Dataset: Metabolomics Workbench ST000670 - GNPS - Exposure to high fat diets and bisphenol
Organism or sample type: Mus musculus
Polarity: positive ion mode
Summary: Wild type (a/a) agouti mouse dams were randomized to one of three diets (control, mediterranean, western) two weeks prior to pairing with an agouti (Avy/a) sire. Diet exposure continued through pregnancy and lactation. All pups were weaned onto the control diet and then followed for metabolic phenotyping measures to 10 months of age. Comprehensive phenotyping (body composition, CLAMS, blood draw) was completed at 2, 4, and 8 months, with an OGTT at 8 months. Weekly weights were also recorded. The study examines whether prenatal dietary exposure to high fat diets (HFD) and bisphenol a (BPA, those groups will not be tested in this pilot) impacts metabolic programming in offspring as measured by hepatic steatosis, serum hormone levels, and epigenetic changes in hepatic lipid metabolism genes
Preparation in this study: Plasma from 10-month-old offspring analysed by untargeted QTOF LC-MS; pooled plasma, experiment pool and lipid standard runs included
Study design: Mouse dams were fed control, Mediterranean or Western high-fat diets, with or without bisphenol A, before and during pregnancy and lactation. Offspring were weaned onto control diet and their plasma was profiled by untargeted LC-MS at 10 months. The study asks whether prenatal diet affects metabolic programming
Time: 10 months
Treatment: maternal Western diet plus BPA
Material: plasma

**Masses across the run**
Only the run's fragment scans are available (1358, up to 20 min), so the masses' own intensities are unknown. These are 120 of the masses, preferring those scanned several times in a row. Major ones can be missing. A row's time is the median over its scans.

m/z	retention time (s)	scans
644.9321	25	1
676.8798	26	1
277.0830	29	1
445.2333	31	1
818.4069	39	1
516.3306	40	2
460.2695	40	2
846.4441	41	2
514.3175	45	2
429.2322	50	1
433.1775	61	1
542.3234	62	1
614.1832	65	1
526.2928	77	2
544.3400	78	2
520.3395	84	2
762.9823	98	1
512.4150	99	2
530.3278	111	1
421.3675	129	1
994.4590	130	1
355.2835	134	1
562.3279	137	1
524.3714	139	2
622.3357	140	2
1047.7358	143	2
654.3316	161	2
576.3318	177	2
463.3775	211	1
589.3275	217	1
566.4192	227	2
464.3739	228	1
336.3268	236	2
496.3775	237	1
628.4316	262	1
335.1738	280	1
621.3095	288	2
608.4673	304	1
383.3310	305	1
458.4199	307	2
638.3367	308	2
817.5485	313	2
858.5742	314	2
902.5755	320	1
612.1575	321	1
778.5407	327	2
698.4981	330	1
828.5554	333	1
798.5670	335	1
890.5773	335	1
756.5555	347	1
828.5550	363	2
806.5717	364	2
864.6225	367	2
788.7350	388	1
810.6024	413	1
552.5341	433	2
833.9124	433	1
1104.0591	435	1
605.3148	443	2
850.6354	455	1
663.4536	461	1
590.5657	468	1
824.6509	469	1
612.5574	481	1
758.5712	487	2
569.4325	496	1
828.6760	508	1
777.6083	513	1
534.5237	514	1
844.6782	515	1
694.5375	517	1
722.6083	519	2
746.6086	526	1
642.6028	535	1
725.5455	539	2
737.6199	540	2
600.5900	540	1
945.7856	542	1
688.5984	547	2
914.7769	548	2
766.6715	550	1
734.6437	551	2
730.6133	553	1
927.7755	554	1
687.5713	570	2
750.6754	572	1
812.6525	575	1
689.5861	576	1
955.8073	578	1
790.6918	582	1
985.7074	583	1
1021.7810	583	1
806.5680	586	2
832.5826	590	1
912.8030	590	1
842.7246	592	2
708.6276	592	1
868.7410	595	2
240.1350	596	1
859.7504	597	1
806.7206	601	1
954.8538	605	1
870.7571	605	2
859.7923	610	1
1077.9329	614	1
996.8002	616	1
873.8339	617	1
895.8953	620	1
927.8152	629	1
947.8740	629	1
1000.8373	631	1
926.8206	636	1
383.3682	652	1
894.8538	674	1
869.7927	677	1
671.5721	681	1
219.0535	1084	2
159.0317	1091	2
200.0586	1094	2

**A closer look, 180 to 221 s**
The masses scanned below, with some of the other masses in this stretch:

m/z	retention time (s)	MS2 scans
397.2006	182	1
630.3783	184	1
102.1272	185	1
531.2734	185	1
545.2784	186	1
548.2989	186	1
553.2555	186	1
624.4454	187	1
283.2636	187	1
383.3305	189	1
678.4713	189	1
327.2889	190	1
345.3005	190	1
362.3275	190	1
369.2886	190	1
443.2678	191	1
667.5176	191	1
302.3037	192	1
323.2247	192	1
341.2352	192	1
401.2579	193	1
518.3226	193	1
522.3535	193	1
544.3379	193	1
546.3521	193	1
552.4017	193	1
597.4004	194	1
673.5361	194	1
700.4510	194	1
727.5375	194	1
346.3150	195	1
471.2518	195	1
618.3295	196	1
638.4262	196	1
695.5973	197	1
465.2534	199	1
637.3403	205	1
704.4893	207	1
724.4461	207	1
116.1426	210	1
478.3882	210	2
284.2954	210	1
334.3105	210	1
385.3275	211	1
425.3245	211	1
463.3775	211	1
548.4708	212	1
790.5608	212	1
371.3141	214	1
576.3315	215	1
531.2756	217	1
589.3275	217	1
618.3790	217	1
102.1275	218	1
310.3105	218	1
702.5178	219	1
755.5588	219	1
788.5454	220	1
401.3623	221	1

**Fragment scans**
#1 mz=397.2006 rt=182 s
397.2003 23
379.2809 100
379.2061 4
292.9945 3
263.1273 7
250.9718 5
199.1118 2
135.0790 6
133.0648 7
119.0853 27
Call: Ion formula C24H29O5+; adduct and structure open. This scan alone may not settle the call. Much of the strong signal is not assigned to this ion.

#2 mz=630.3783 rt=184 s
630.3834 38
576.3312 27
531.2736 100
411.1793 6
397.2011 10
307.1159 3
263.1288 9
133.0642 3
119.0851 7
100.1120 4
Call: Formula candidates: C32H57NO9P+, score 0.27; C39H52NO6+, score 0.14.

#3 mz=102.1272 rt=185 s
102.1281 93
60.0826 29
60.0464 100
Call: Tentative composition C6H16N+.

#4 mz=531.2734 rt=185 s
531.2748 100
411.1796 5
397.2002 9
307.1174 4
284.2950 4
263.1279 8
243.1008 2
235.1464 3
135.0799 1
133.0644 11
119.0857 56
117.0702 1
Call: Tentative composition C33H39O6+. Another ion of the same compound would help confirm this.
Annotated peaks: 531.2748 C33H39O6+ precursor; 411.1796 C24H27O6+; 397.2002 C24H29O5+; 307.1174 C16H19O6+; 263.1279 C15H19O4+; 235.1464 C18H19+; 133.0644 C9H9O+; 119.0857 C9H11+

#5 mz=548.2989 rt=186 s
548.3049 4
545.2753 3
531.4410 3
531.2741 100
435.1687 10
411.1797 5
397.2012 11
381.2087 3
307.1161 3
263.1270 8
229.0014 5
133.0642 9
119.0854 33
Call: C33H42NO6+; most likely C33H38O6 as [M+NH4]+. No structure assigned.
Annotated peaks: 548.3049 C33H42NO6+ precursor; 531.2741 C33H39O6+ (loss of NH3); 411.1797 C24H27O6+; 397.2012 C24H29O5+; 263.1270 C15H19O4+; 133.0642 C9H9O+; 119.0854 C9H11+

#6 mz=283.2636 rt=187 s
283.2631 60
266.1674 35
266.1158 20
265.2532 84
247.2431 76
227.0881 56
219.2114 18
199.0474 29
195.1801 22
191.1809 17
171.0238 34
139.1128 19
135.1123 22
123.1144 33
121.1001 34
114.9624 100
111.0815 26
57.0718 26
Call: Ion formula C18H35O2+; adduct and structure open.

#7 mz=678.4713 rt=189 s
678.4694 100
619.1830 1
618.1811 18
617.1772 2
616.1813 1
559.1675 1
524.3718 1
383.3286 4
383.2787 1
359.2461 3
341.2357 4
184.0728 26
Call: Tentatively the lipid PC 27:1;O (C35H68NO9P, [M+H]+).
Annotated peaks: 678.4694 C35H69NO9P+ precursor; 184.0728 C5H15NO4P+

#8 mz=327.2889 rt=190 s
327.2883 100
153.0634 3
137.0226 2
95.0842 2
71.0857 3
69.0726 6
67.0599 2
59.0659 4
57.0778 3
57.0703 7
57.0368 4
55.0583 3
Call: Tentative composition C20H39O3+.

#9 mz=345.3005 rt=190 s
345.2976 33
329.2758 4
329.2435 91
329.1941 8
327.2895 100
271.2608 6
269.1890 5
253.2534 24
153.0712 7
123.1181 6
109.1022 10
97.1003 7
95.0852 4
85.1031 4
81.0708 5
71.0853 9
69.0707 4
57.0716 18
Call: Tentatively the lipid MG 17:0 (C20H40O4, [M+H]+).
Annotated peaks: 345.2976 C20H41O4+ precursor; 327.2895 C20H39O3+ (loss of H2O); 253.2534 C17H33O+ (loss of C3H8O3); 123.1181 C9H15+; 109.1022 C8H13+; 97.1003 C7H13+; 95.0852 C7H11+; 81.0708 C6H9+; 71.0853 C5H11+; 69.0707 C5H9+

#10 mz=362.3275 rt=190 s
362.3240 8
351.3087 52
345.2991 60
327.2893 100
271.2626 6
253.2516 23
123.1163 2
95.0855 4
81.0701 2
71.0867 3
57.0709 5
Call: Appears at about the same time as scan 9, and the two masses fit one molecule, C20H40O4, as [M+H]+ there and [M+NH4]+ here. Likely the lipid MG 17:0 (C20H40O4, [M+NH4]+).
Annotated peaks: 362.3240 C20H44NO4+ precursor; 345.2991 C20H41O4+ (loss of NH3); 327.2893 C20H39O3+ (loss of H2O + NH3); 271.2626 C17H35O2+ (loss of C3H9NO2); 253.2516 C17H33O+; 57.0709 C4H9+

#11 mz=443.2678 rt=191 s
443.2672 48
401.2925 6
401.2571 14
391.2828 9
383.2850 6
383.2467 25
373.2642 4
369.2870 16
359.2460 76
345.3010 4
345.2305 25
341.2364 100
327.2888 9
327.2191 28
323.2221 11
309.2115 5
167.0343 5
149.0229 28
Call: Precursor loses C2H2O to 401.2571, C2H4O2 to 383.2467.

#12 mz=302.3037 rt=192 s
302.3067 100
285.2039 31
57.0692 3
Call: Tentative composition C18H40NO2+. This scan alone may not settle the call.

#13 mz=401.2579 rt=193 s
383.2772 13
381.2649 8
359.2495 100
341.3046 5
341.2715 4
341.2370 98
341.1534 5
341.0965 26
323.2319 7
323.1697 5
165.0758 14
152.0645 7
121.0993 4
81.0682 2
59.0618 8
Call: Precursor loses C2H2O to 359.2495, C2H4O2 to 341.2370. By mass alone: 59.0618 C2H7N2+.

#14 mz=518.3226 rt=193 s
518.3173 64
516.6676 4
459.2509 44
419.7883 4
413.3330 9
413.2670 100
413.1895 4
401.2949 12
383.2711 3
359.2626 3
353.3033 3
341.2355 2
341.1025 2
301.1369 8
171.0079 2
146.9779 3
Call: Likely the lipid LPC 16:0 (C24H50NO7P, [M+Na]+). This scan alone may not settle the call.
Annotated peaks: 518.3173 C24H50NNaO7P+ precursor; 459.2509 C21H41NaO7P+ (loss of C3H9N)

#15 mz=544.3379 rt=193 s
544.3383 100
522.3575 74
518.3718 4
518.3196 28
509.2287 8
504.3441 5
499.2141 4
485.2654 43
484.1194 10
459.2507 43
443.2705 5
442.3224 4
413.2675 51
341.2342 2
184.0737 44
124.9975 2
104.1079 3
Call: Tentative composition C26H52NNaO7P+. Likely class: Glycerophospholipids. Another ion of the same compound would help confirm this.
Annotated peaks: 544.3383 C26H52NNaO7P+ precursor; 518.3196 C24H50NNaO7P+ (loss of C2H2); 485.2654 C23H43NaO7P+ (loss of C3H9N); 459.2507 C21H41NaO7P+ (loss of C5H11N); 104.1079 C5H14NO+

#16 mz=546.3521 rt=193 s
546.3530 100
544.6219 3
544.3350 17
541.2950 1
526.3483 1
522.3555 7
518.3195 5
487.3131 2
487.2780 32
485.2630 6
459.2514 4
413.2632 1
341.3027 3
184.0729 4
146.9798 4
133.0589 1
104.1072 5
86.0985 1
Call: Likely the lipid LPC 18:0 (C26H54NO7P, [M+Na]+).
Annotated peaks: 546.3530 C26H54NNaO7P+ precursor; 518.3195 C24H50NNaO7P+ (loss of C2H4); 487.3131 C24H49NaO6P+ (loss of C2H5NO); 487.2780 C23H45NaO7P+ (loss of C3H9N); 459.2514 C21H41NaO7P+ (loss of C5H13N); 341.3027 C21H41O3+; 104.1072 C5H14NO+

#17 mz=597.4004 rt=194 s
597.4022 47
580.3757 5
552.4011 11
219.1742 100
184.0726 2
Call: [M+NH4]+ of C34H49N3O5; best candidate, uncertain: Cn1c(=O)n(Cc2cc(C(C)(C)C)c(O)c(C(C)(C)C)c2)c(=O)n(Cc2cc(C(C)(C)C)c(O)c(C(C)(C)C)c2)c1=O. Another ion of the same compound would help confirm this.
Annotated peaks: 597.4022 C34H53N4O5+ precursor; 580.3757 C34H50N3O5+ (loss of NH3); 219.1742 C15H23O+

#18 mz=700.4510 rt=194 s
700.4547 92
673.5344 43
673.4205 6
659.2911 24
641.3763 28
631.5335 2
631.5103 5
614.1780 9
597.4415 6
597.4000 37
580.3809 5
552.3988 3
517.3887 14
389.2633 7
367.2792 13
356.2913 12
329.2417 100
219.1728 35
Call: Comes out with scan 7, and the two masses fit one molecule, C35H68NO9P, as [M+H]+ there and [M+Na]+ here. Tentatively the lipid PC 27:1;O (C35H68NO9P, [M+Na]+). Another ion of the same compound would help confirm this.
Annotated peaks: 700.4547 C35H68NNaO9P+ precursor; 641.3763 C32H59NaO9P+ (loss of C3H9N); 389.2633 C22H38NaO4+; 356.2913 C22H39NNaO+

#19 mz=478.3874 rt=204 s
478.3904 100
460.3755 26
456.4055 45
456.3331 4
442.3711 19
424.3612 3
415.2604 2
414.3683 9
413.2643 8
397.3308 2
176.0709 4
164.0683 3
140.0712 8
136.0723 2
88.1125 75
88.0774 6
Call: Ion formula C29H52NO4+; adduct and structure open. Likely class: Steroids and steroid derivatives. This scan alone may not settle the call.
Annotated peaks: 478.3904 C29H52NO4+ precursor; 460.3755 C29H50NO3+ (loss of H2O); 442.3711 C29H48NO2+ (loss of 2 H2O); 176.0709 C10H10NO2+; 140.0712 C7H10NO2+; 88.1125 C5H14N+

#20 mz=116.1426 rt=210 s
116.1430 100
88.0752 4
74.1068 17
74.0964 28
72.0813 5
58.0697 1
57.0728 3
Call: C7H18N+; most likely C7H17N as [M+H]+. No structure assigned. This scan alone may not settle the call.
Annotated peaks: 116.1430 C7H18N+ precursor; 74.0964 C4H12N+ (loss of C3H6); 72.0813 C4H10N+ (loss of C3H8)
Ranked candidates for C7H17N [M+H]+: 0.20 Heptylamine, CCCCCCCN; 0.04 CCCN(CC)CC; 0.03 methanidyl(dipropyl)azanium, [CH2-][NH+](CCC)CCC; 0.73 none of these

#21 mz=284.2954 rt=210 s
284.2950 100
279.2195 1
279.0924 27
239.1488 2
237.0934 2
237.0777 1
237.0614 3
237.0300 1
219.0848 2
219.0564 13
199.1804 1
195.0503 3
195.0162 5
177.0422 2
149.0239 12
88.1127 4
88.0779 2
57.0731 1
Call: C18H38NO+; most likely C18H37NO as [M+H]+. No structure assigned.

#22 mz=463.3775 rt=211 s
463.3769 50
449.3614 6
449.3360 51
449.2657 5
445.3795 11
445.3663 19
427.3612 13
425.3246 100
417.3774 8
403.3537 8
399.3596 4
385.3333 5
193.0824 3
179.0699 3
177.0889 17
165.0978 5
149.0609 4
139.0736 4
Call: Ion formula C29H51O4+; adduct and structure open. This scan alone may not settle the call. Much of the strong signal is not assigned to this ion.

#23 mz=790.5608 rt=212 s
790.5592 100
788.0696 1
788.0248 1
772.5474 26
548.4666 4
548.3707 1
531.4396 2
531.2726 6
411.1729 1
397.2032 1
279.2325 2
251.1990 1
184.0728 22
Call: C42H81NO10P+; most likely C42H80NO10P as [M+H]+. No structure assigned. Likely class: Glycerophospholipids.
Annotated peaks: 790.5592 C42H81NO10P+ precursor; 772.5474 C42H79NO9P+ (loss of H2O); 548.4666 C34H62NO4+; 531.4396 C34H59O4+; 279.2325 C18H31O2+; 184.0728 C5H15NO4P+

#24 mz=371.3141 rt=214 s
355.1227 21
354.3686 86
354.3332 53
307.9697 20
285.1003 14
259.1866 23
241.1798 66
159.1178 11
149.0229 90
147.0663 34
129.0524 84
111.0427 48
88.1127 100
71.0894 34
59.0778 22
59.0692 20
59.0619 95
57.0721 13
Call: By mass alone: 159.1178 C12H15+, 88.1127 C5H14N+, 59.0619 C2H7N2+.

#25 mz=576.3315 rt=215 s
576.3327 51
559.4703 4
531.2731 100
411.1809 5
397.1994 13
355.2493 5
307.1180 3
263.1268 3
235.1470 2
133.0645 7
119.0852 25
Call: Precursor loses C2H7N to 531.2731. Formula candidates: C28H51NO9P+, score 0.21.

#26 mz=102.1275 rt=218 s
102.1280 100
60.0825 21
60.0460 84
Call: Tentative composition C6H16N+.

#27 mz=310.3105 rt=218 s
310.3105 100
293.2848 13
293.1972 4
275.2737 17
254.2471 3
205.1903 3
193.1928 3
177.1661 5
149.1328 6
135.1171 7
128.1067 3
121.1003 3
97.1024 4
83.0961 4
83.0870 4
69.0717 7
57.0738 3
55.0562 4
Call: Likely the lipid FA 20:1 amide (C20H39NO, [M+H]+).
Annotated peaks: 310.3105 C20H40NO+ precursor; 293.2848 C20H37O+ (loss of NH3); 275.2737 C20H35+ (loss of H2O + NH3); 254.2471 C16H32NO+ (loss of C4H8); 149.1328 C11H17+; 135.1171 C10H15+; 128.1067 C7H14NO+; 121.1003 C9H13+; 97.1024 C7H13+; 83.0870 C6H11+

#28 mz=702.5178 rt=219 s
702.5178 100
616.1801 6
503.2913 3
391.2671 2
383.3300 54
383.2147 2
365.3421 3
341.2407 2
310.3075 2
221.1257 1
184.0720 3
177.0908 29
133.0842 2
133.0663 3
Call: Tentative composition C39H68N5O6+.
Annotated peaks: 702.5178 C39H68N5O6+ precursor; 503.2913 C26H39N4O6+; 365.3421 C24H45O2+; 184.0720 C7H10N3O3+; 177.0908 C11H13O2+; 133.0663 C9H9O+

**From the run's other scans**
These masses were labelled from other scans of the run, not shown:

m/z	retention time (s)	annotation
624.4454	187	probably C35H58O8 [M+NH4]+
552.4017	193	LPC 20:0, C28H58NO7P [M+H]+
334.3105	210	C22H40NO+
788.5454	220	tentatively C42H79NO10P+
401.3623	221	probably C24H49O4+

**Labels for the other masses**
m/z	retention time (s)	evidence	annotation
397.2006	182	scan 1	probably C24H29O5+ (the spectrum may be mixed)
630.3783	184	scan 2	unknown
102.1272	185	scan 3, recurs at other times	tentatively C6H16N+ (perhaps background, or a peak's tail)
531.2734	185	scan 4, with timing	probably [M+H]+ of the molecule that gives 548.2989 (C33H38O6)
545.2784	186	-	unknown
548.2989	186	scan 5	probably C33H38O6 [M+NH4]+
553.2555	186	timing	probably [M+Na]+ of the molecule that gives 548.2989 (C33H38O6)
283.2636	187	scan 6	probably C18H35O2+
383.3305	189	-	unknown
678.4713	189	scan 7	tentatively PC 27:1;O, C35H68NO9P [M+H]+
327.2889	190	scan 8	tentatively C20H39O3+
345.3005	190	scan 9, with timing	probably [M+H]+ of the molecule that gives 362.3275 (likely MG 17:0)
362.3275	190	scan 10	likely MG 17:0, C20H40O4 [M+NH4]+
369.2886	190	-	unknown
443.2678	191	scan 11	unknown
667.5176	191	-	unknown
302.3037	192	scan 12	tentatively C18H40NO2+
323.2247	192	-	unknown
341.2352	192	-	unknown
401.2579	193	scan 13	unknown
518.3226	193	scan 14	likely LPC 16:0, C24H50NO7P [M+Na]+
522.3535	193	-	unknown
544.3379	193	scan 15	tentatively C26H52NNaO7P+
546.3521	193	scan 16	likely LPC 18:0, C26H54NO7P [M+Na]+
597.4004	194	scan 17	tentatively Cn1c(=O)n(Cc2cc(C(C)(C)C)c(O)c(C(C)(C)C)c2)c(=O)n(Cc2cc(C(C)(C)C)c(O)c(C(C)(C)C)c2)c1=O, C34H49N3O5 [M+NH4]+, usually a lab contaminant
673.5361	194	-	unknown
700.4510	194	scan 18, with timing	probably [M+Na]+ of the molecule that gives 678.4713 (tentatively PC 27:1;O)
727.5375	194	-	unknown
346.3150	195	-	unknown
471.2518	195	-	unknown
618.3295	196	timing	probably [M+K]+ of the molecule that gives 597.4004 (C34H49N3O5), usually a lab contaminant
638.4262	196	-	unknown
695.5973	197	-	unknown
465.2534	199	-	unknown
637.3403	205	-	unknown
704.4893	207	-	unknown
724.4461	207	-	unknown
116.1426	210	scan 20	probably C7H17N [M+H]+
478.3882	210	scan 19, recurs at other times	probably C29H52NO4+ (perhaps background, or a peak's tail)
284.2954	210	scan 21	probably C18H37NO [M+H]+
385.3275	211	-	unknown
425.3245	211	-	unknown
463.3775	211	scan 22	probably C29H51O4+ (the spectrum may be mixed)
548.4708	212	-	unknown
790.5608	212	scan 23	probably C42H80NO10P [M+H]+
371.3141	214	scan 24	unknown
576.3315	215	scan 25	unknown
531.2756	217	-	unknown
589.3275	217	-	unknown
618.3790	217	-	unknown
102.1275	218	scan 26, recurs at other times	tentatively C6H16N+ (perhaps background, or a peak's tail)
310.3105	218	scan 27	likely FA 20:1 amide, C20H39NO [M+H]+
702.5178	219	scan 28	tentatively C39H68N5O6+
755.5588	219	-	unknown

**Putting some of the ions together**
- At 186 s, 3 masses probably come from one molecule, C33H38O6: 548.2989 [M+NH4]+, 531.2734 [M+H]+ and 553.2555 [M+Na]+.
- At 189 s, 2 masses probably come from one molecule, tentatively PC 27:1;O (C35H68NO9P): 678.4713 [M+H]+ and 700.4510 [M+Na]+.
- At 190 s, 2 masses probably come from one molecule, likely MG 17:0 (C20H40O4): 362.3275 [M+NH4]+ and 345.3005 [M+H]+.
- At 194 s, 2 masses probably come from one molecule, tentatively Cn1c(=O)n(Cc2cc(C(C)(C)C)c(O)c(C(C)(C)C)c2)c(=O)n(Cc2cc(C(C)(C)C)c(O)c(C(C)(C)C)c2)c1=O (C34H49N3O5), usually a lab contaminant: 597.4004 [M+NH4]+ and 618.3295 [M+K]+.